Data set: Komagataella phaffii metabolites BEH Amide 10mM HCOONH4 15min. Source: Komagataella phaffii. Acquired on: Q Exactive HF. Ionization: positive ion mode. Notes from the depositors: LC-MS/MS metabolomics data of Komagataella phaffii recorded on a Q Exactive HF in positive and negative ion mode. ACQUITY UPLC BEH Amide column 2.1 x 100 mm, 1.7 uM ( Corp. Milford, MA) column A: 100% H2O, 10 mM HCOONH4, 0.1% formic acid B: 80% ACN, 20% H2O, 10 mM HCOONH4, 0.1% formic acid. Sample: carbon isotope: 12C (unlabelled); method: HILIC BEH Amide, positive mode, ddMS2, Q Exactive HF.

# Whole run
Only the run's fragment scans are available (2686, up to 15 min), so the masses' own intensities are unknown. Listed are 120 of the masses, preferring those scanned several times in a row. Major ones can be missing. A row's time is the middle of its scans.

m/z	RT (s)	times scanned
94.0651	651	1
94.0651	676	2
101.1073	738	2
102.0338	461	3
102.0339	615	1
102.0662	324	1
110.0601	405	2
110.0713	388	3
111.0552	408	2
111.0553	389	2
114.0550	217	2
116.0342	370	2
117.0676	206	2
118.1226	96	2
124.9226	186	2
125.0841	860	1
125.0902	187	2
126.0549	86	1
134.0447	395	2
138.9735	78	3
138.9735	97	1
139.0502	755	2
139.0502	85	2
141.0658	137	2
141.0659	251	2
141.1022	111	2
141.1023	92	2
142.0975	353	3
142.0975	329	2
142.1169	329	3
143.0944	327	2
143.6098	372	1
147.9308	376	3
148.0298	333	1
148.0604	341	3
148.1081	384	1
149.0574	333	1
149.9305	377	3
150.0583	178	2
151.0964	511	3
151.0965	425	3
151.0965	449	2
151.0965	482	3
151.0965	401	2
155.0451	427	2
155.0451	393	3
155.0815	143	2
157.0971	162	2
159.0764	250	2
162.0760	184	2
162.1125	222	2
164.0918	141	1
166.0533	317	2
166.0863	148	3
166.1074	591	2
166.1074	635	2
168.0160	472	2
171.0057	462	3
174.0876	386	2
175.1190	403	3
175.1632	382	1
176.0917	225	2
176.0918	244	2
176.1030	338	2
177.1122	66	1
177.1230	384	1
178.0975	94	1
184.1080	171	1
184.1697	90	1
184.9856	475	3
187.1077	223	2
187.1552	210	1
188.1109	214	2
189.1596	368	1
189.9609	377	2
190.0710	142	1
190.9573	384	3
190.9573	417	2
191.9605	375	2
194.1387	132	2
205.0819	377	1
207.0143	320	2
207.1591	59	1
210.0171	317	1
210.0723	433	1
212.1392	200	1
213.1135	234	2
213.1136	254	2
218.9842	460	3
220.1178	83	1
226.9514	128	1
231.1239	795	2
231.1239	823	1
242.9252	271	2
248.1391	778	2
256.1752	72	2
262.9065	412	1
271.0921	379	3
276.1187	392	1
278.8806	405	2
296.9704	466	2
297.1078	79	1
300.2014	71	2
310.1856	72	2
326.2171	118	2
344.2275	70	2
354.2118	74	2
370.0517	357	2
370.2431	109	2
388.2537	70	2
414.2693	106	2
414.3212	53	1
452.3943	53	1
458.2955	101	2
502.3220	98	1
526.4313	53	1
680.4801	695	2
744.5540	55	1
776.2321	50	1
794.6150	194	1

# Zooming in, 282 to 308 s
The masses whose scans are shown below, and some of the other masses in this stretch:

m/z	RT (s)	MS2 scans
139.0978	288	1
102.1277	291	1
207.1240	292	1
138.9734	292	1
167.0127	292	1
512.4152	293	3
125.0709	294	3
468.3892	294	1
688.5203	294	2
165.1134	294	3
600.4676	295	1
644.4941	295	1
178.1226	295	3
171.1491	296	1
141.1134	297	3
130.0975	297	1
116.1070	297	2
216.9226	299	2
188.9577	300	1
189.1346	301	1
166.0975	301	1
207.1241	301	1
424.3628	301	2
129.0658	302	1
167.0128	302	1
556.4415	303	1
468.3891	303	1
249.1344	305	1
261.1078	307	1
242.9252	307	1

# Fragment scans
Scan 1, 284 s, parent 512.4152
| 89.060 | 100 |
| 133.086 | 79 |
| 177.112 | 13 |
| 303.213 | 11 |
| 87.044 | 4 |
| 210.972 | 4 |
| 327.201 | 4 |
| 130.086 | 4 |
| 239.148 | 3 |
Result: C26H58NO8+; most likely C26H54O8 as [M+NH4]+. No structure assigned. Likely class: Organooxygen compounds.
Assigned peaks: 327.201 C14H31O8+; 177.112 C8H17O4+; 133.086 C6H13O3+; 89.060 C4H9O2+; 87.044 C4H7O2+
Candidates for C26H54O8 [M+NH4]+, with the chance of each: Dodecylheptaglycol, CCCCCCCCCCCCOCCOCCOCCOCCOCCOCCOCCO (0.16); CCCCCCCCCCC(C)OCCOCCOCCOCCOCCOCCOCCO (in silico) (0.04); other (0.80)

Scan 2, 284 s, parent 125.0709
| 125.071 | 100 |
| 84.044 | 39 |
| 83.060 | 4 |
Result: The ion is C6H9N2O+.
Assigned peaks: 125.071 precursor; 84.044 C4H6NO+ (loss of C2H3N); 83.060 C4H7N2+ (loss of C2H2O)

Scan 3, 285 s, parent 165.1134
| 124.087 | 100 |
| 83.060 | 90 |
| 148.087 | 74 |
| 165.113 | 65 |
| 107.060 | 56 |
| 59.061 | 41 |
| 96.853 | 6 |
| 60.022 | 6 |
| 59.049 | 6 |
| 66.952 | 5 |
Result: The ion is C8H13N4+.
Assigned peaks: 165.113 precursor; 148.087 C8H10N3+ (loss of NH3); 124.087 C6H10N3+ (loss of C2H3N); 107.060 C6H7N2+ (loss of C2H6N2); 83.060 C4H7N2+ (loss of C4H6N2); 59.061 C2H7N2+

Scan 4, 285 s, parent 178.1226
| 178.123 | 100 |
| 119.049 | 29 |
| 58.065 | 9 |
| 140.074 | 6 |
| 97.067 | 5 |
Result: C11H16NO+; most likely C11H15NO as [M+H]+. No structure assigned.
Assigned peaks: 178.123 precursor; 119.049 C8H7O+ (loss of C3H9N); 58.065 C3H8N+

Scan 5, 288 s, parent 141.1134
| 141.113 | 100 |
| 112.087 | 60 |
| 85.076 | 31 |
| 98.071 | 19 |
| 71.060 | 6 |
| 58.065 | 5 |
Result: C6H12N4, seen as [M+H]+. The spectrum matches Methenamine, C1N2CN3CN1CN(C2)C3 (MSI level 2).
Assigned peaks: 141.113 precursor; 112.087 C5H10N3+ (loss of CH3N); 98.071 C4H8N3+ (loss of C2H5N); 85.076 C4H9N2+ (loss of C2H4N2); 71.060 C3H7N2+ (loss of C3H6N2); 58.065 C3H8N+ (loss of C3H5N3)

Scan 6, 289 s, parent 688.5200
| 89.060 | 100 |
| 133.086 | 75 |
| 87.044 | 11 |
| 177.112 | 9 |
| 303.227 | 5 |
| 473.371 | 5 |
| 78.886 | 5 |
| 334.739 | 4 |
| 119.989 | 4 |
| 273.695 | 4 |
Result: C34H74NO12+; most likely C34H70O12 as [M+NH4]+. No structure assigned. Likely class: Organooxygen compounds.
Assigned peaks: 177.112 C8H17O4+; 133.086 C6H13O3+; 89.060 C4H9O2+; 87.044 C4H7O2+
Candidates for C34H70O12 [M+NH4]+, with the chance of each: CCCCCCCCCCCCOCCOCCOCCOCCOCCOCCOCCOCCOCCOCCOCCO (0.19); CCCCCCCCCCC(C)OCCOCCOCCOCCOCCOCCOCCOCCOCCOCCOCCO (in silico) (0.04); other (0.77)

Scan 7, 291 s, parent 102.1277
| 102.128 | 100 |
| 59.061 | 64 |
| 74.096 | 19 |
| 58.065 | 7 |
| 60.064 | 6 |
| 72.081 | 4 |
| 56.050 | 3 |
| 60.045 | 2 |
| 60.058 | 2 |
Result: The ion is C6H16N+.

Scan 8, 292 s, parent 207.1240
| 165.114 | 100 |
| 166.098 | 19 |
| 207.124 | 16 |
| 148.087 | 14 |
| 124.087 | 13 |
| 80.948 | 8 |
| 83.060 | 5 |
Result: C10H15N4O+; most likely C10H14N4O as [M+H]+. No structure assigned.
Assigned peaks: 207.124 precursor; 166.098 C8H12N3O+ (loss of C2H3N); 165.114 C8H13N4+ (loss of C2H2O); 148.087 C8H10N3+ (loss of C2H5NO); 124.087 C6H10N3+ (loss of C4H5NO); 83.060 C4H7N2+

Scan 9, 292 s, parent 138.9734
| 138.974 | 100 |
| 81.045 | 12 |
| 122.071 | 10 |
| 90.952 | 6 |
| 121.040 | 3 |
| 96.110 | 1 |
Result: Formula: undetermined. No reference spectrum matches.

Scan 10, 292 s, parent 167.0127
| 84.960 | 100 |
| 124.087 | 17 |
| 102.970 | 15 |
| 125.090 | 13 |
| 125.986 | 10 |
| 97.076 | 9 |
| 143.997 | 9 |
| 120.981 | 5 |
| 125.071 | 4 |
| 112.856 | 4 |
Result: Likely calcium adduct ion: CaC5H7N2O2+.

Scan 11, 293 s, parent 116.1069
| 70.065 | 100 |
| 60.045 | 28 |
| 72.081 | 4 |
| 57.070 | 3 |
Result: The ion is C6H14NO+.
Assigned peaks: 70.065 C4H8N+ (loss of C2H6O); 60.045 C2H6NO+ (loss of C4H8)

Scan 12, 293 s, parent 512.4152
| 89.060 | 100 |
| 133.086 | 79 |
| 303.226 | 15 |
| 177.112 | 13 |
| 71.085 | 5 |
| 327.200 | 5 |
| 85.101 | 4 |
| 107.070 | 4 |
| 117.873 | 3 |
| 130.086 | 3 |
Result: C26H58NO8+; most likely C26H54O8 as [M+NH4]+. No structure assigned. Likely class: Organooxygen compounds.
Assigned peaks: 177.112 C8H17O4+; 133.086 C6H13O3+; 89.060 C4H9O2+; 85.101 C6H13+; 71.085 C5H11+
Candidates for C26H54O8 [M+NH4]+, with the chance of each: Dodecylheptaglycol, CCCCCCCCCCCCOCCOCCOCCOCCOCCOCCOCCO (0.16); CCCCCCCCCCC(C)OCCOCCOCCOCCOCCOCCOCCO (in silico) (0.04); other (0.80)

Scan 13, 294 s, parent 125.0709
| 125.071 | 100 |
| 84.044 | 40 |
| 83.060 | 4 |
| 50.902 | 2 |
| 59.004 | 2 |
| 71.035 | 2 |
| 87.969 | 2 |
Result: The ion is C6H9N2O+.
Assigned peaks: 125.071 precursor; 84.044 C4H6NO+ (loss of C2H3N); 83.060 C4H7N2+ (loss of C2H2O)

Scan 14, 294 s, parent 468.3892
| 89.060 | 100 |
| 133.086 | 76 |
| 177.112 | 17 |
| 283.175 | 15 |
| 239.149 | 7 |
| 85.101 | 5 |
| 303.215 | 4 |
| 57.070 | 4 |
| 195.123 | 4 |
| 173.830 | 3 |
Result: C24H54NO7+; most likely C24H50O7 as [M+NH4]+. No structure assigned.
Assigned peaks: 283.175 C12H27O7+; 239.149 C10H23O6+; 85.101 C6H13+
Candidates for C24H50O7 [M+NH4]+, with the chance of each: Hexaethylene glycol monododecyl ether, CCCCCCCCCCCCOCCOCCOCCOCCOCCOCCO (0.21); CCCCCCCCCCC(C)OCCOCCOCCOCCOCCOCCO (in silico) (0.05); other (0.74)

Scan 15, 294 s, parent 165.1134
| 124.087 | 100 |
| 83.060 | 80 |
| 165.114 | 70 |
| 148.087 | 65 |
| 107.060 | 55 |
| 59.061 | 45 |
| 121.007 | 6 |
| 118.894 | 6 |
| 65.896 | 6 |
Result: The ion is C8H13N4+.
Assigned peaks: 165.114 precursor; 148.087 C8H10N3+ (loss of NH3); 124.087 C6H10N3+ (loss of C2H3N); 107.060 C6H7N2+ (loss of C2H6N2); 83.060 C4H7N2+ (loss of C4H6N2); 59.061 C2H7N2+

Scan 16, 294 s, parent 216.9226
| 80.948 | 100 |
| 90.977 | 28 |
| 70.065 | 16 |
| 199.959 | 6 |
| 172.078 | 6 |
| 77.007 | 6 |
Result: Likely inorganic or metal-containing ion.

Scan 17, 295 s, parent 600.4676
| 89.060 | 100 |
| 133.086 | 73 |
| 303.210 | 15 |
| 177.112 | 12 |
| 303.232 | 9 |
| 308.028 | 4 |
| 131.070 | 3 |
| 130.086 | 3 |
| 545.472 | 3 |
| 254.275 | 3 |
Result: Polidocanol, CCCCCCCCCCCCOCCOCCOCCOCCOCCOCCOCCOCCOCCO or a close isomer (C30H62O10, [M+NH4]+).
Assigned peaks: 303.232 C20H31O2+; 303.210 C23H27+; 177.112 C8H17O4+; 133.086 C6H13O3+; 89.060 C4H9O2+
Candidates for C30H62O10 [M+NH4]+, with the chance of each: Polidocanol, CCCCCCCCCCCCOCCOCCOCCOCCOCCOCCOCCOCCOCCO (0.41); other (0.59)

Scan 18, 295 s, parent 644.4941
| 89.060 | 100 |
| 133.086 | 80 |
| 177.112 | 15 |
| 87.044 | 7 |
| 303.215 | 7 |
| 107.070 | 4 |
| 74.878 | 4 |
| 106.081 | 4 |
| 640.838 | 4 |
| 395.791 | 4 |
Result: C32H70NO11+; most likely C32H66O11 as [M+NH4]+. No structure assigned.
Assigned peaks: 177.112 C8H17O4+; 133.086 C6H13O3+; 107.070 C4H11O3+; 89.060 C4H9O2+; 87.044 C4H7O2+
Candidates for C32H66O11 [M+NH4]+, with the chance of each: CCCCCCCCCCCCOCCOCCOCCOCCOCCOCCOCCOCCOCCOCCO (0.20); CC(C)CC(C)CC(CC(C)C)OCCOCCOCCOCCOCCOCCOCCOCCOCCOCCO (0.06); CCCCCCCCCCC(C)OCCOCCOCCOCCOCCOCCOCCOCCOCCOCCO (in silico) (0.04); other (0.70)

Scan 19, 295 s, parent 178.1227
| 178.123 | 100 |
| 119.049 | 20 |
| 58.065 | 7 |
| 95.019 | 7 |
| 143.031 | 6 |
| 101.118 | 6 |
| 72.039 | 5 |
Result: C11H16NO+; most likely C11H15NO as [M+H]+. No structure assigned.
Assigned peaks: 178.123 precursor; 119.049 C8H7O+ (loss of C3H9N); 58.065 C3H8N+

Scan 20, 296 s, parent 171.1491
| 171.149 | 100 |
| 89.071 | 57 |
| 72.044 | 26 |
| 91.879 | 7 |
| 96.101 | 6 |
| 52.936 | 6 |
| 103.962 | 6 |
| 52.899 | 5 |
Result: C9H19N2O+; most likely C9H18N2O as [M+H]+. No structure assigned.
Assigned peaks: 171.149 precursor; 89.071 C3H9N2O+ (loss of C6H10); 72.044 C3H6NO+ (loss of C6H13N)
Candidates for C9H18N2O [M+H]+, with the chance of each: 3-Cyclohexyl-1,1-dimethylurea, CN(C)C(=O)NC1CCCCC1 (0.20); other (0.80)

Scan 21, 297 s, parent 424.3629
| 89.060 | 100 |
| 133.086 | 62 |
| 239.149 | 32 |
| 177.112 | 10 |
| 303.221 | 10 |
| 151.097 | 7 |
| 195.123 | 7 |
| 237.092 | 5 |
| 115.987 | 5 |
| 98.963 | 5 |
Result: [M+NH4]+ of C22H46O6; probably Laureth-5, CCCCCCCCCCCCOCCOCCOCCOCCOCCO or a near isomer.
Assigned peaks: 239.149 C10H23O6+; 195.123 C8H19O5+; 151.097 C6H15O4+
Candidates for C22H46O6 [M+NH4]+, with the chance of each: Laureth-5, CCCCCCCCCCCCOCCOCCOCCOCCOCCO (0.24); CCCCCCCCCCC(C)OCCOCCOCCOCCOCCO (0.17); CCCCCCCCCC(CC)OCCOCCOCCOCCOCCO (0.09); CCCCCCCC(CCCC)OCCOCCOCCOCCOCCO (0.04); other (0.46)

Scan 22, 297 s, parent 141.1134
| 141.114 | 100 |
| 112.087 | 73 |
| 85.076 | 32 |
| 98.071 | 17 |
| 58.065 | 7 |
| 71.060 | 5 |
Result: [M+H]+, C6H12N4, C1N2CN3CN1CN(C2)C3, Methenamine [level 2].
Assigned peaks: 141.114 precursor; 112.087 C5H10N3+ (loss of CH3N); 98.071 C4H8N3+ (loss of C2H5N); 85.076 C4H9N2+ (loss of C2H4N2); 71.060 C3H7N2+ (loss of C3H6N2); 58.065 C3H8N+ (loss of C3H5N3)

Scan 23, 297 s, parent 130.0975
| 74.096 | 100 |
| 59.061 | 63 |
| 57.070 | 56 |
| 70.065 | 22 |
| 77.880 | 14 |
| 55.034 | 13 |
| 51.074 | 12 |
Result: The ion is C5H12N3O+.
Assigned peaks: 74.096 C4H12N+ (loss of CN2O); 70.065 C4H8N+ (loss of CH4N2O); 59.061 C2H7N2+ (loss of C3H5NO); 57.070 C4H9+ (loss of CH3N3O)

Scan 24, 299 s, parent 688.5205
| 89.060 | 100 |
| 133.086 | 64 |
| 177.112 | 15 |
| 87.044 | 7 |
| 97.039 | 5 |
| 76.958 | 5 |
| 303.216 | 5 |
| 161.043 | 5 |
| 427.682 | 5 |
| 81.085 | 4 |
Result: C34H74NO12+; most likely C34H70O12 as [M+NH4]+. No structure assigned.
Assigned peaks: 303.216 C16H31O5+; 177.112 C8H17O4+; 133.086 C6H13O3+; 89.060 C4H9O2+; 87.044 C4H7O2+
Candidates for C34H70O12 [M+NH4]+, with the chance of each: CCCCCCCCCCCCOCCOCCOCCOCCOCCOCCOCCOCCOCCOCCOCCO (0.19); CCCCCCCCCCC(C)OCCOCCOCCOCCOCCOCCOCCOCCOCCOCCOCCO (in silico) (0.04); other (0.77)

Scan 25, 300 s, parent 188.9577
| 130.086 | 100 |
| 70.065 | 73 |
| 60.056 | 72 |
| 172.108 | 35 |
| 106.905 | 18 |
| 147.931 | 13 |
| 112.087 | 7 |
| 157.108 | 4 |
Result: Formula: undetermined. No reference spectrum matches.

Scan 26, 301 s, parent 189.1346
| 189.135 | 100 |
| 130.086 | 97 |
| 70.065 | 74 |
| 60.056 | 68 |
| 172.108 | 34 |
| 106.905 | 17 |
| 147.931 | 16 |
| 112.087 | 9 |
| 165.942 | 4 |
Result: Arginine methyl ester, C7H16N4O2, [M+H]+, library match (level 2). SMILES COC(=O)C(N)CCCNC(=N)N.
Assigned peaks: 189.135 precursor; 172.108 C7H14N3O2+ (loss of NH3); 130.086 C6H12NO2+ from *CCCC(N)C(=O)OC; 112.087 C5H10N3+ (loss of C2H7NO2); 70.065 C4H8N+

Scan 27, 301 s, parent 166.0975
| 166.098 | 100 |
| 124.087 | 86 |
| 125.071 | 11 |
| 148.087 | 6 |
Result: The ion is C8H12N3O+.
Assigned peaks: 166.098 precursor; 148.087 C8H10N3+ (loss of H2O); 125.071 C6H9N2O+ (loss of C2H3N); 124.087 C6H10N3+ (loss of C2H2O)

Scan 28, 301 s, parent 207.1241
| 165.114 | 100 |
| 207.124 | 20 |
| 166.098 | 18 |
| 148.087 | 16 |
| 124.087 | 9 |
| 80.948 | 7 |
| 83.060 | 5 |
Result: C10H15N4O+; most likely C10H14N4O as [M+H]+. No structure assigned.
Assigned peaks: 207.124 precursor; 166.098 C8H12N3O+ (loss of C2H3N); 165.114 C8H13N4+ (loss of C2H2O); 148.087 C8H10N3+ (loss of C2H5NO); 124.087 C6H10N3+ (loss of C4H5NO); 83.060 C4H7N2+

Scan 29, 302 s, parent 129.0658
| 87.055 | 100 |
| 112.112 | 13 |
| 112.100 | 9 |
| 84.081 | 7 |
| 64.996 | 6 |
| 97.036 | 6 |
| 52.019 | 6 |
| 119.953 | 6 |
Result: C5H9N2O2+; most likely C5H8N2O2 as [M+H]+. No structure assigned.
Assigned peaks: 87.055 C3H7N2O+ (loss of C2H2O); 52.019 C3H2N+ (loss of C2H7NO2)

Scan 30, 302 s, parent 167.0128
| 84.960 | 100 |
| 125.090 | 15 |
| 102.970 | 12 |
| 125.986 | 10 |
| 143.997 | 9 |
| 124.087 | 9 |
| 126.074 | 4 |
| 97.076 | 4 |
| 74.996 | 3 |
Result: Likely inorganic or metal-containing ion.

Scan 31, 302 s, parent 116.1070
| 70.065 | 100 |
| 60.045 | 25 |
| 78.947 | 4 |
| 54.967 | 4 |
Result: The ion is C6H14NO+.
Assigned peaks: 70.065 C4H8N+ (loss of C2H6O); 60.045 C2H6NO+ (loss of C4H8)

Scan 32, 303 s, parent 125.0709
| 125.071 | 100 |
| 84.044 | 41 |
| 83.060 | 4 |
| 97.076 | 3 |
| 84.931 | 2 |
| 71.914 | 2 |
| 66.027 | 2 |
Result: The ion is C6H9N2O+.
Assigned peaks: 125.071 precursor; 97.076 C5H9N2+ (loss of CO); 84.044 C4H6NO+ (loss of C2H3N); 83.060 C4H7N2+ (loss of C2H2O)

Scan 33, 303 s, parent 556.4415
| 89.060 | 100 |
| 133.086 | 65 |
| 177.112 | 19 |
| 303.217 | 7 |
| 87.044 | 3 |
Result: Tentatively Octaethylene glycol monododecyl ether, CCCCCCCCCCCCOCCOCCOCCOCCOCCOCCOCCOCCO or a related isomer (C28H58O9, [M+NH4]+).
Assigned peaks: 303.217 C16H31O5+; 177.112 C8H17O4+; 133.086 C6H13O3+; 89.060 C4H9O2+
Candidates for C28H58O9 [M+NH4]+, with the chance of each: Octaethylene glycol monododecyl ether, CCCCCCCCCCCCOCCOCCOCCOCCOCCOCCOCCOCCO (0.41); other (0.59)

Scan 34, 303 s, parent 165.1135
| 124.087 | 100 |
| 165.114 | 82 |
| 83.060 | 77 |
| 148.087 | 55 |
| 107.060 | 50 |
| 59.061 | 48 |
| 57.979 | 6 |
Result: The ion is C8H13N4+.
Assigned peaks: 165.114 precursor; 148.087 C8H10N3+ (loss of NH3); 124.087 C6H10N3+ (loss of C2H3N); 107.060 C6H7N2+ (loss of C2H6N2); 83.060 C4H7N2+ (loss of C4H6N2); 59.061 C2H7N2+

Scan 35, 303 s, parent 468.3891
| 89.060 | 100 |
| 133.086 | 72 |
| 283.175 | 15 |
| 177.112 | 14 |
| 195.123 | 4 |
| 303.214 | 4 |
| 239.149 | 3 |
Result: C24H54NO7+; most likely C24H50O7 as [M+NH4]+. No structure assigned. Likely class: Organooxygen compounds.
Assigned peaks: 283.175 C12H27O7+
Candidates for C24H50O7 [M+NH4]+, with the chance of each: Hexaethylene glycol monododecyl ether, CCCCCCCCCCCCOCCOCCOCCOCCOCCOCCO (0.09); CCCCCCCCCCC(C)OCCOCCOCCOCCOCCOCCO (in silico) (0.05); CCCCCCCC(CCCC)OCCOCCOCCOCCOCCOCCO (0.04); other (0.82)

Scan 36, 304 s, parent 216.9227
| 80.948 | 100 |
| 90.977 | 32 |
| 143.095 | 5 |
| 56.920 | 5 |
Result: Likely inorganic or metal-containing ion.

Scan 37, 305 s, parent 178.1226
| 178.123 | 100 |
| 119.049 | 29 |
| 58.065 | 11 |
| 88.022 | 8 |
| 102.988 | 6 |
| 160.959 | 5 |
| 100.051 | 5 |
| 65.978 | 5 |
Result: C11H16NO+; most likely C11H15NO as [M+H]+. No structure assigned. This scan alone may not settle the call.
Assigned peaks: 178.123 precursor; 119.049 C8H7O+ (loss of C3H9N); 58.065 C3H8N+

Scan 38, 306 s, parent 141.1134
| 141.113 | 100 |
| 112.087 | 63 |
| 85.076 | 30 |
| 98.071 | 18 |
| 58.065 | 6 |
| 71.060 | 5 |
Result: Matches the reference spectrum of Methenamine. Formula C6H12N4, ion [M+H]+, structure C1N2CN3CN1CN(C2)C3. Stereochemistry is not determined.
Assigned peaks: 141.113 precursor; 112.087 C5H10N3+ (loss of CH3N); 98.071 C4H8N3+ (loss of C2H5N); 85.076 C4H9N2+ (loss of C2H4N2); 71.060 C3H7N2+ (loss of C3H6N2); 58.065 C3H8N+ (loss of C3H5N3)

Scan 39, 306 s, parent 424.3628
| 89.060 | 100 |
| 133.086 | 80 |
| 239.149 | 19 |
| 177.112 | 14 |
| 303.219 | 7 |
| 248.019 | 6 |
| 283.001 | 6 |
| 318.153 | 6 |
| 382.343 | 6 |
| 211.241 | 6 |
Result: [M+NH4]+ of C22H46O6; probably Laureth-5, CCCCCCCCCCCCOCCOCCOCCOCCOCCO or a near isomer. This scan alone may not settle the call.
Assigned peaks: 239.149 C10H23O6+
Candidates for C22H46O6 [M+NH4]+, with the chance of each: Laureth-5, CCCCCCCCCCCCOCCOCCOCCOCCOCCO (0.44); CCCCCCCCCCC(C)OCCOCCOCCOCCOCCO (0.15); CCCCCCCCCC(CC)OCCOCCOCCOCCOCCO (0.08); CCCCCCCC(CCCC)OCCOCCOCCOCCOCCO (0.04); other (0.29)

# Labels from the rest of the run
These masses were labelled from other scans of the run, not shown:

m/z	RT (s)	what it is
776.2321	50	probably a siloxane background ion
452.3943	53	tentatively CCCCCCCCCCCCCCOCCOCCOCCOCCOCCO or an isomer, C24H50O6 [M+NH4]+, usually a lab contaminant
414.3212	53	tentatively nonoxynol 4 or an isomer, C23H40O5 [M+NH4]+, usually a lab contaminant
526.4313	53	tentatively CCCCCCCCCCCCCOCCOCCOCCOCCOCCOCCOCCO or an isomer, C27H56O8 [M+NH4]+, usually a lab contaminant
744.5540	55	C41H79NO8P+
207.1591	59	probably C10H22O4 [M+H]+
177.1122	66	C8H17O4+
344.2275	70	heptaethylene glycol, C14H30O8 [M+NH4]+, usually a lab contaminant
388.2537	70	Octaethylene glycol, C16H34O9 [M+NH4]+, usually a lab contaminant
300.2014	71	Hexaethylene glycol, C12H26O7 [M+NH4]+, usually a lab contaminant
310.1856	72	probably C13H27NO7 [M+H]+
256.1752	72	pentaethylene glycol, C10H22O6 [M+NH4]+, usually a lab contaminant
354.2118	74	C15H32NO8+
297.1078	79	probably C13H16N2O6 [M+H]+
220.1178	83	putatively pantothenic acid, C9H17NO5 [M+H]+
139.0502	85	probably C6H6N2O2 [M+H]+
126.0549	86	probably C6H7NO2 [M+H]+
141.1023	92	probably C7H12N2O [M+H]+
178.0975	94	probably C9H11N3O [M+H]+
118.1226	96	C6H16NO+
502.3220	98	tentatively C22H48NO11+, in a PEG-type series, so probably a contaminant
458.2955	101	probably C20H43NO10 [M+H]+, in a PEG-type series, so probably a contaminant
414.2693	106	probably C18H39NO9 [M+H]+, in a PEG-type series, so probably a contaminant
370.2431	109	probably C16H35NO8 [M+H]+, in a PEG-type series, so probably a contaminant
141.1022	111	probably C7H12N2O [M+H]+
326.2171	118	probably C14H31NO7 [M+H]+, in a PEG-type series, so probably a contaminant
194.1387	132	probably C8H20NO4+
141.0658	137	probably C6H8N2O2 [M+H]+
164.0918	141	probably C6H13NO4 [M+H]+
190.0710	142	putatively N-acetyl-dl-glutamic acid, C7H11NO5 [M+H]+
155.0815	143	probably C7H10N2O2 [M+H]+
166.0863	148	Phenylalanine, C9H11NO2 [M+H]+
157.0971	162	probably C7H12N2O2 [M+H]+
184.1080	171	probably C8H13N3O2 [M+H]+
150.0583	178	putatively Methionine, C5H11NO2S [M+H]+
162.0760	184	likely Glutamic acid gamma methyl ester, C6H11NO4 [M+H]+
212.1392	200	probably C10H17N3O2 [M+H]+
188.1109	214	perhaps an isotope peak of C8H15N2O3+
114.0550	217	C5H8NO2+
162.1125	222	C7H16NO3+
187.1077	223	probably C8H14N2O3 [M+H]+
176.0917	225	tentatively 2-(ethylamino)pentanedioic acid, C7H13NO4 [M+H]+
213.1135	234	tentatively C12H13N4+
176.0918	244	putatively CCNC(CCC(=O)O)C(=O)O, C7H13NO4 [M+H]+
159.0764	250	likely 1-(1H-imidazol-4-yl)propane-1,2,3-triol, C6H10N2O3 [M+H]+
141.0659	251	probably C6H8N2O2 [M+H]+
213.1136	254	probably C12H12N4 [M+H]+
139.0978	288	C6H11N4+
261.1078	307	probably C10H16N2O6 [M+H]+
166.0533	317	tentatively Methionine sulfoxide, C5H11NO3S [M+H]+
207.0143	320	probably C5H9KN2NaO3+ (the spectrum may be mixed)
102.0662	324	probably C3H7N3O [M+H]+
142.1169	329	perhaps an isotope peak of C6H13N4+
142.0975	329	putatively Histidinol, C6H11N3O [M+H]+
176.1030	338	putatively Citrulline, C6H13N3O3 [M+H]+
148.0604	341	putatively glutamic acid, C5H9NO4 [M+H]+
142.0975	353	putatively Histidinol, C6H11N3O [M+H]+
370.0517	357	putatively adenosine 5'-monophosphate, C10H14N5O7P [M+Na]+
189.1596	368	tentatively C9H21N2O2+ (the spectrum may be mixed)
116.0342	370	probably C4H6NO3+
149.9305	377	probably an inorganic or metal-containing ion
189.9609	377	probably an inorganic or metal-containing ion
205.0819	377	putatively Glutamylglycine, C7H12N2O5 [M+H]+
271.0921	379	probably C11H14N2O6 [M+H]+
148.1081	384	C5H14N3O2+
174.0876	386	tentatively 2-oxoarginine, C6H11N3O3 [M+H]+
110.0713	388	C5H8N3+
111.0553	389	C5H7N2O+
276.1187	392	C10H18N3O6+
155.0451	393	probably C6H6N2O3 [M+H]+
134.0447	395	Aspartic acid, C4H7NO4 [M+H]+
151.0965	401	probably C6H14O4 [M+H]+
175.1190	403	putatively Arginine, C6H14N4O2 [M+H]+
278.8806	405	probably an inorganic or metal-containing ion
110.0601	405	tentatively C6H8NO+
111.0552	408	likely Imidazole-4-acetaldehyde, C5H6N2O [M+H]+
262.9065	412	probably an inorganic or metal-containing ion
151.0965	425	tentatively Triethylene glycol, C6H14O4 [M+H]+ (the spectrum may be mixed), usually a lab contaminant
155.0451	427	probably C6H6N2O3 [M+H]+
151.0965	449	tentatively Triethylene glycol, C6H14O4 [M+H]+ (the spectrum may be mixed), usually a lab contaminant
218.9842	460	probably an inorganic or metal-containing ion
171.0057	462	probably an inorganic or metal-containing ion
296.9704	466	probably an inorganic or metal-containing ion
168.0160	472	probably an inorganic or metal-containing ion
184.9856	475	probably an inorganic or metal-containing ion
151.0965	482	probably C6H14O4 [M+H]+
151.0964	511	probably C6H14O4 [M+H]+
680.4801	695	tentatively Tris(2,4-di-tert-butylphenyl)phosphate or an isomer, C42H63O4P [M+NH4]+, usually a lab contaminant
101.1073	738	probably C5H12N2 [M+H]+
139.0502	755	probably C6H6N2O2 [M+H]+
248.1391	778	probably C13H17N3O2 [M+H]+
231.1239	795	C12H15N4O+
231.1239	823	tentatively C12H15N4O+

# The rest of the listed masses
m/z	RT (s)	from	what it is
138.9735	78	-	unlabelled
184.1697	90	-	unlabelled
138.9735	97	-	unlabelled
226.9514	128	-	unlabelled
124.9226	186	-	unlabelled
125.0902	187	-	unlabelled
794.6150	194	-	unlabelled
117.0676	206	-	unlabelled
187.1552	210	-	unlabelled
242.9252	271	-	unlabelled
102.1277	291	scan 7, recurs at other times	probably C6H16N+ (perhaps background, or a peak's tail)
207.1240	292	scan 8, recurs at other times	probably C10H14N4O [M+H]+ (perhaps background, or a peak's tail)
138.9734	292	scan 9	unlabelled
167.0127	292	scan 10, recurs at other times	probably a calcium adduct ion (perhaps background, or a peak's tail)
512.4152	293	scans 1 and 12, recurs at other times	probably C26H54O8 [M+NH4]+ (perhaps background, or a peak's tail)
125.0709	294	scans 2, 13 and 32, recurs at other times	C6H9N2O+ (perhaps background, or a peak's tail)
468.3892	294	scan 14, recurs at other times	probably C24H50O7 [M+NH4]+ (perhaps background, or a peak's tail)
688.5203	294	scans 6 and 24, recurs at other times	probably C34H70O12 [M+NH4]+ (perhaps background, or a peak's tail)
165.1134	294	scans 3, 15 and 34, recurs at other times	C8H13N4+ (perhaps background, or a peak's tail)
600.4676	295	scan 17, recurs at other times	Polidocanol or an isomer, C30H62O10 [M+NH4]+, usually a lab contaminant (perhaps background, or a peak's tail)
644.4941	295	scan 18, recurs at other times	probably C32H66O11 [M+NH4]+ (perhaps background, or a peak's tail)
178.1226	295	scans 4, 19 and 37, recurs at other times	probably C11H15NO [M+H]+ (perhaps background, or a peak's tail)
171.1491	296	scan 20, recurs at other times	probably C9H18N2O [M+H]+ (perhaps background, or a peak's tail)
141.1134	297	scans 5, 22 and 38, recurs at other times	putatively Methenamine, C6H12N4 [M+H]+, usually a lab contaminant (perhaps background, or a peak's tail)
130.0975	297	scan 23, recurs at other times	C5H12N3O+ (perhaps background, or a peak's tail)
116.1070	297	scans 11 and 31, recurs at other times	C6H14NO+ (perhaps background, or a peak's tail)
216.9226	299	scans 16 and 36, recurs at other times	probably an inorganic or metal-containing ion (perhaps background, or a peak's tail)
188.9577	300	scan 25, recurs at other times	unlabelled (perhaps background, or a peak's tail)
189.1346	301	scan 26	putatively Arginine methyl ester, C7H16N4O2 [M+H]+
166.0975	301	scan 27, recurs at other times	C8H12N3O+ (perhaps background, or a peak's tail)
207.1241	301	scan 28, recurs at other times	probably C10H14N4O [M+H]+ (perhaps background, or a peak's tail)
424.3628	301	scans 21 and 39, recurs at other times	likely Laureth-5 or an isomer, C22H46O6 [M+NH4]+, usually a lab contaminant (perhaps background, or a peak's tail)
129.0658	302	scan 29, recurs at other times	probably C5H8N2O2 [M+H]+ (perhaps background, or a peak's tail)
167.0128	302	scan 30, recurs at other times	probably an inorganic or metal-containing ion (perhaps background, or a peak's tail)
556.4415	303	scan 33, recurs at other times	tentatively Octaethylene glycol monododecyl ether or an isomer, C28H58O9 [M+NH4]+, usually a lab contaminant (perhaps background, or a peak's tail)
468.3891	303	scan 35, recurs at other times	probably C24H50O7 [M+NH4]+ (perhaps background, or a peak's tail)
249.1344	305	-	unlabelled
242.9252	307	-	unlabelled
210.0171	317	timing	probably [M+2Na-H]+ of the molecule that gives 166.0533 (tentatively Methionine sulfoxide)
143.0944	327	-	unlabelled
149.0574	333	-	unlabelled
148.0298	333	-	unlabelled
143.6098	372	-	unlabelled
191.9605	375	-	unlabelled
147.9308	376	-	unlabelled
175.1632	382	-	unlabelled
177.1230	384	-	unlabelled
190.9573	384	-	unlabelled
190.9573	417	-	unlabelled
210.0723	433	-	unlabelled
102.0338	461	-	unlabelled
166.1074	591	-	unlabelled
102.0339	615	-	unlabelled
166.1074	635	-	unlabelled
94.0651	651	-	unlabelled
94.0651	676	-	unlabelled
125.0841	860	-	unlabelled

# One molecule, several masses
- At 317 s, 2 masses probably come from one molecule, tentatively Methionine sulfoxide (C5H11NO3S): 166.0533 [M+H]+ and 210.0171 [M+2Na-H]+.